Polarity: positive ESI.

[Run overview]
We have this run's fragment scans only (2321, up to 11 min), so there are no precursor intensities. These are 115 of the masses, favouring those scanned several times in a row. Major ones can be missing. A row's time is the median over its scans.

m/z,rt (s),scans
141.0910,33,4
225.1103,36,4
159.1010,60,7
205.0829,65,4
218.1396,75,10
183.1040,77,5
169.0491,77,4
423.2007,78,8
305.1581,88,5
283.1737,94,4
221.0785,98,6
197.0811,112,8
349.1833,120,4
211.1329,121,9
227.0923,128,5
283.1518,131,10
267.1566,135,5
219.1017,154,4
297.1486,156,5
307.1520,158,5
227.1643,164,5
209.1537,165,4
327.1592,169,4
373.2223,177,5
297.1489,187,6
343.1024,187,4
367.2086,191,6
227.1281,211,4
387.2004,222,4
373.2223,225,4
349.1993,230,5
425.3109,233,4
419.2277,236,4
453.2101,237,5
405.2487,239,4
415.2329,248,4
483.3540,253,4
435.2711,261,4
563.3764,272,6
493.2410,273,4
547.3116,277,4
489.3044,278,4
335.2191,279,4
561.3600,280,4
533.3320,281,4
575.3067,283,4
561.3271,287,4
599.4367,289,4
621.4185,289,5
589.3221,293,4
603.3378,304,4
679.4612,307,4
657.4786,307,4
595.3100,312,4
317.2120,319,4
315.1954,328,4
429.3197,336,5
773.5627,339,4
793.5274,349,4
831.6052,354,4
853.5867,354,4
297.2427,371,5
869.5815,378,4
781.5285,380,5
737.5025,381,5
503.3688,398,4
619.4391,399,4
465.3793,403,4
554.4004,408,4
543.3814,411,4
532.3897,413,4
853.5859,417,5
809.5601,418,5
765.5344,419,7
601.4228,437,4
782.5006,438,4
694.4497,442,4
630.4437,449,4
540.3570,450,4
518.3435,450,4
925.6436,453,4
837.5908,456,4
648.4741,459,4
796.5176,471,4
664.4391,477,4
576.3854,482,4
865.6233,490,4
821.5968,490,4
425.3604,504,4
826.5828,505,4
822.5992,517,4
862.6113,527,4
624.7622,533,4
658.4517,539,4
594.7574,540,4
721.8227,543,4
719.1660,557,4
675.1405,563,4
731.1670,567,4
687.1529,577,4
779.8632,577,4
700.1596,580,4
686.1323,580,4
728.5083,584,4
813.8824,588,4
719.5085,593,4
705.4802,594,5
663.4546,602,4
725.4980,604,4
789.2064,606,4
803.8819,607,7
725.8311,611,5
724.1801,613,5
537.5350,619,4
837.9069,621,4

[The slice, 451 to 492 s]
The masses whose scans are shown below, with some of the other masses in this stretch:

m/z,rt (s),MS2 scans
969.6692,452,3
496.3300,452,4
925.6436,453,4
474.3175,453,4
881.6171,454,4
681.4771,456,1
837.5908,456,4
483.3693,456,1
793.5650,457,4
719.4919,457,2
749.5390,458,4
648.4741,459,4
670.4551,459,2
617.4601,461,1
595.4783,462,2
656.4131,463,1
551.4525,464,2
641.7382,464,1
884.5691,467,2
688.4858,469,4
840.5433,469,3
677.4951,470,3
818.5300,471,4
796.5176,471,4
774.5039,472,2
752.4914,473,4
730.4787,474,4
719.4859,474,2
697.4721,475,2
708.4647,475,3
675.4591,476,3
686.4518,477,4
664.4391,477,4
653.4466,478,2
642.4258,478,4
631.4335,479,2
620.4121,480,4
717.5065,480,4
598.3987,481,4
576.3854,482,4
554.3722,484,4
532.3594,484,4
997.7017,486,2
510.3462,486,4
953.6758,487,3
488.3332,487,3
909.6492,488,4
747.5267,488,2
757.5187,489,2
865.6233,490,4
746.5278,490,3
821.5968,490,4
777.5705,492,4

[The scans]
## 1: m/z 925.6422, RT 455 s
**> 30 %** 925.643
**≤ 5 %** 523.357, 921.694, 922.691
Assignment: Ion formula probably C46H94NaO16+. This ion alone may not settle the call.

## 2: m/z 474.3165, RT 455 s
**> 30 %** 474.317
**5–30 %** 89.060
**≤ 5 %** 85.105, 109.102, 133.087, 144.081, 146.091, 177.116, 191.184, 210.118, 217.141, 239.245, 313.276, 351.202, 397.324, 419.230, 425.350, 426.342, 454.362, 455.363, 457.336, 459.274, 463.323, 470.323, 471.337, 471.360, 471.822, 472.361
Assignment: Fragments with one fitting formula: 144.081 C10H10N+, 109.102 C8H13+, 89.060 C4H9O2+.

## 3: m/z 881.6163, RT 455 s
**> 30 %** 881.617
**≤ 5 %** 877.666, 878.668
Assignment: Ion formula probably C44H90NaO15+. This ion alone may not settle the call.

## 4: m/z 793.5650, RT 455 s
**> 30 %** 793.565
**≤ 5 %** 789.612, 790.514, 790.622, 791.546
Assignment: Ion formula probably C40H82NaO13+. This ion alone may not settle the call.

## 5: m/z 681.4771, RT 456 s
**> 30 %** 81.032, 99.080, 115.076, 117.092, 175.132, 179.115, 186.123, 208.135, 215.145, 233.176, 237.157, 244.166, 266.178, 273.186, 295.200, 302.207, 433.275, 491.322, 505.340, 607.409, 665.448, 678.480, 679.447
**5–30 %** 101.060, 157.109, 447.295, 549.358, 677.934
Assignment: Fragments with one fitting formula: 117.092 C6H13O2+, 115.076 C6H11O2+, 101.060 C5H9O2+.

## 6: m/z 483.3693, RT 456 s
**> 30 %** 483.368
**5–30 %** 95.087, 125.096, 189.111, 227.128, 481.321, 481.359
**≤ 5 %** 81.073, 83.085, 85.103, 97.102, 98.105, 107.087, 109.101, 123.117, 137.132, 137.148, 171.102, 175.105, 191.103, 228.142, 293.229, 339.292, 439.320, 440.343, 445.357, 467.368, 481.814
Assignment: Ion formula probably C28H51O6+. A better scan would help confirm this.

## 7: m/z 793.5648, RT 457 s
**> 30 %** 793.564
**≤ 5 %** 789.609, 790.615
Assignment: Ion formula probably C40H82NaO13+. This ion alone may not settle the call.

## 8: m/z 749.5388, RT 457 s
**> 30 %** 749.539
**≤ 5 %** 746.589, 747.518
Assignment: Ion formula probably C38H78NaO12+. This ion alone may not settle the call.

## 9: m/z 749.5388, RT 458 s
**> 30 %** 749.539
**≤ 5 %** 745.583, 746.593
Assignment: Ion formula probably C38H78NaO12+. This ion alone may not settle the call.

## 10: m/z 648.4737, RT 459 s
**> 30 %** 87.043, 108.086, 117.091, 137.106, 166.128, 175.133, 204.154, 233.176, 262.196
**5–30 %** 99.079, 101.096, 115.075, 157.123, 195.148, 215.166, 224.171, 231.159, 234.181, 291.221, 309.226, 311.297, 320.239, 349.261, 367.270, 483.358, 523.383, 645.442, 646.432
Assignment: Fragments with one fitting formula: 157.123 C9H17O2+, 115.075 C6H11O2+, 101.096 C6H13O+, 87.043 C4H7O2+.

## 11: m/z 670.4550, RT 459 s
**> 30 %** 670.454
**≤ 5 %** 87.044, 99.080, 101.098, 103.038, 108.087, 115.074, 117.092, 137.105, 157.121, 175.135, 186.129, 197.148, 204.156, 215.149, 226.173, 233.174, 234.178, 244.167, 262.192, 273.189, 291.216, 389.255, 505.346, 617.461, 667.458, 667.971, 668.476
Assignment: Fragments with one fitting formula: 87.044 C4H7O2+.

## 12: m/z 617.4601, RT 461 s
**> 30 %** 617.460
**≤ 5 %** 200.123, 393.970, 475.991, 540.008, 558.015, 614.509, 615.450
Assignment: Ion formula probably C32H66NaO9+. This ion alone may not settle the call.

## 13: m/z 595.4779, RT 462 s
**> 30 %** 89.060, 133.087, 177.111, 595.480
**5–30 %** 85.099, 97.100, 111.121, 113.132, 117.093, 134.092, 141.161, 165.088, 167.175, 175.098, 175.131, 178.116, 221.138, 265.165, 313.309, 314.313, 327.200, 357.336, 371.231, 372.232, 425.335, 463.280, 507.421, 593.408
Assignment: C32H67O9+; most likely C32H66O9 as [M+H]+. No structure assigned. A better scan would help confirm this. Estimated probability 0.76.
Ranked candidates for C32H66O9 [M+H]+: CCCCCCCCCCCCCCCCOCCOCCOCCOCCOCCOCCOCCOCCO: 31%; CC(C)(C)OCCCCCCCCCCCCCCOCCOCCOCCOCCOCCOCCOCCO: 4%; other: 65%

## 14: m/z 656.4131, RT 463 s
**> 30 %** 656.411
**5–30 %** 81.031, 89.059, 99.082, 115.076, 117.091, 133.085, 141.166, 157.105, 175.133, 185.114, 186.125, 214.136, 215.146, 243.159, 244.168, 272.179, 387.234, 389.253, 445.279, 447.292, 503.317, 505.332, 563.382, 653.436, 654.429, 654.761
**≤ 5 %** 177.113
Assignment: Fragments with one fitting formula: 115.076 C6H11O2+, 89.059 C4H9O2+.

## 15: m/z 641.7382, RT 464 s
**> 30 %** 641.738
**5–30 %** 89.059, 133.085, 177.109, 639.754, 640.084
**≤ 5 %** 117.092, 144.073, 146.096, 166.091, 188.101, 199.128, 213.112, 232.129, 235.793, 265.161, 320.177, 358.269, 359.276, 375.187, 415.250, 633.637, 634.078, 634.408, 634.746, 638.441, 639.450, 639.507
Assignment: Fragments with one fitting formula: 146.096 C10H12N+, 89.059 C4H9O2+.

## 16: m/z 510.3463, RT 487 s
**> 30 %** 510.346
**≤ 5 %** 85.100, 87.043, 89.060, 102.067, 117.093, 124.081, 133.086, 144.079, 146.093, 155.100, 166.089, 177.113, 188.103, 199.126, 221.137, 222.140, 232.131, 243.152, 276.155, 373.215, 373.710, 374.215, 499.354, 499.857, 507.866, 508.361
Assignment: Ion formula probably C25H54NO5P2+. A better scan would help confirm this.

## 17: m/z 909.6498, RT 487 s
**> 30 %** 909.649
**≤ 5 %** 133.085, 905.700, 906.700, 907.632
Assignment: Ion formula probably C46H94NaO15+. This ion alone may not settle the call.

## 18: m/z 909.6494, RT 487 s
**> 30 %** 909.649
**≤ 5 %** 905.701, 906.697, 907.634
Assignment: Ion formula probably C46H94NaO15+. This ion alone may not settle the call.

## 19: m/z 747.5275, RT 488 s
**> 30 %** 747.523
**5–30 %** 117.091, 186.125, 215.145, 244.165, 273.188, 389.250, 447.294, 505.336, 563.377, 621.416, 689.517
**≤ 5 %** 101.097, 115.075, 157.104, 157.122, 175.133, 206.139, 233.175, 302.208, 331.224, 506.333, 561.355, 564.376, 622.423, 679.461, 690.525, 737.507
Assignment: Fragments with one fitting formula: 117.091 C6H13O2+, 101.097 C6H13O+.

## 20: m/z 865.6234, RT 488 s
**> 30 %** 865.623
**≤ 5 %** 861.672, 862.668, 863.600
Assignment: Ion formula probably C44H90NaO14+. This ion alone may not settle the call.

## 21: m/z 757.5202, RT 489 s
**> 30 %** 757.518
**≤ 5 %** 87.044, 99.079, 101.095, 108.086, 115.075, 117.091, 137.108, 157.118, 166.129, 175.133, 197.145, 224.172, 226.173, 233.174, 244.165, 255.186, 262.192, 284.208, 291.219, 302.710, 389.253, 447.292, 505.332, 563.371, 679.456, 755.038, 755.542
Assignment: Fragments with one fitting formula: 117.091 C6H13O2+, 87.044 C4H7O2+.

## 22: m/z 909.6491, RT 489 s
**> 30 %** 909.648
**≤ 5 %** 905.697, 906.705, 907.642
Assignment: Ion formula probably C46H94NaO15+. This ion alone may not settle the call.

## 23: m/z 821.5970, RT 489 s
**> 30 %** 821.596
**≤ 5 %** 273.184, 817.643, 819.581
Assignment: Ion formula probably C42H86NaO13+. This ion alone may not settle the call.

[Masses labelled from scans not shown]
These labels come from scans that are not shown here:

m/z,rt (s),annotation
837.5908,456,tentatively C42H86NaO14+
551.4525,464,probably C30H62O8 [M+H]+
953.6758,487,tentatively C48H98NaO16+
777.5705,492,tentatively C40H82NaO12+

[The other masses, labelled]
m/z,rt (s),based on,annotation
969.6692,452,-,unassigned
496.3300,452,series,"probably an ethoxylated polymer, in a series with steps of C2H4O"
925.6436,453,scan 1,tentatively C46H94NaO16+
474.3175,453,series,"probably an ethoxylated polymer, in a series with steps of C2H4O"
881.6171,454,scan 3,tentatively C44H90NaO15+
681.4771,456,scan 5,unassigned
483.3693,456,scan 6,tentatively C28H51O6+
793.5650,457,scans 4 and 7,tentatively C40H82NaO13+
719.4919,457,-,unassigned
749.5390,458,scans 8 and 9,tentatively C38H78NaO12+
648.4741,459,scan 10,unassigned
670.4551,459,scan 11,unassigned
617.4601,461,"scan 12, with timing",probably [M+Na]+ of the molecule that gives 595.4783 (C32H66O9)
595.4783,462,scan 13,probably C32H66O9 [M+H]+
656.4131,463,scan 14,unassigned
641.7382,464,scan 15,unassigned
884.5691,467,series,"probably an ethoxylated polymer, in a series with steps of C2H4O"
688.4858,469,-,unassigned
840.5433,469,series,"probably an ethoxylated polymer, in a series with steps of C2H4O"
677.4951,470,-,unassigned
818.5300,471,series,"probably an ethoxylated polymer, in a series with steps of C2H4O"
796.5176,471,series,"probably an ethoxylated polymer, in a series with steps of C2H4O"
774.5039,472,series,"probably an ethoxylated polymer, in a series with steps of C2H4O"
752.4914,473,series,"probably an ethoxylated polymer, in a series with steps of C2H4O"
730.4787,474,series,"probably an ethoxylated polymer, in a series with steps of C2H4O"
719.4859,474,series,"probably an ethoxylated polymer, in a series with steps of C2H4O"
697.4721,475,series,"probably an ethoxylated polymer, in a series with steps of C2H4O"
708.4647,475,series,"probably an ethoxylated polymer, in a series with steps of C2H4O"
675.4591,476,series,"probably an ethoxylated polymer, in a series with steps of C2H4O"
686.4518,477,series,"probably an ethoxylated polymer, in a series with steps of C2H4O"
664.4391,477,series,"probably an ethoxylated polymer, in a series with steps of C2H4O"
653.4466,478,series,"probably an ethoxylated polymer, in a series with steps of C2H4O"
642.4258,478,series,"probably an ethoxylated polymer, in a series with steps of C2H4O"
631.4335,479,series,"probably an ethoxylated polymer, in a series with steps of C2H4O"
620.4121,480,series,"probably an ethoxylated polymer, in a series with steps of C2H4O"
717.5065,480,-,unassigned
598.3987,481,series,"probably an ethoxylated polymer, in a series with steps of C2H4O"
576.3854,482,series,"probably an ethoxylated polymer, in a series with steps of C2H4O"
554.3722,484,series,"probably an ethoxylated polymer, in a series with steps of C2H4O"
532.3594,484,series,"probably an ethoxylated polymer, in a series with steps of C2H4O"
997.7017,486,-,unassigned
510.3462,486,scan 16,"tentatively C25H54NO5P2+, in a PEG-type series, so probably a contaminant"
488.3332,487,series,"probably an ethoxylated polymer, in a series with steps of C2H4O"
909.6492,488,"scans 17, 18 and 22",tentatively C46H94NaO15+
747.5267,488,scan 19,unassigned
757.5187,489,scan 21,unassigned
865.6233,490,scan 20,tentatively C44H90NaO14+
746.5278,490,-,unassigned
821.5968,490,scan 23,tentatively C42H86NaO13+

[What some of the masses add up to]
- At 462 s, 2 masses probably come from one molecule, C32H66O9: 595.4783 [M+H]+ and 617.4601 [M+Na]+.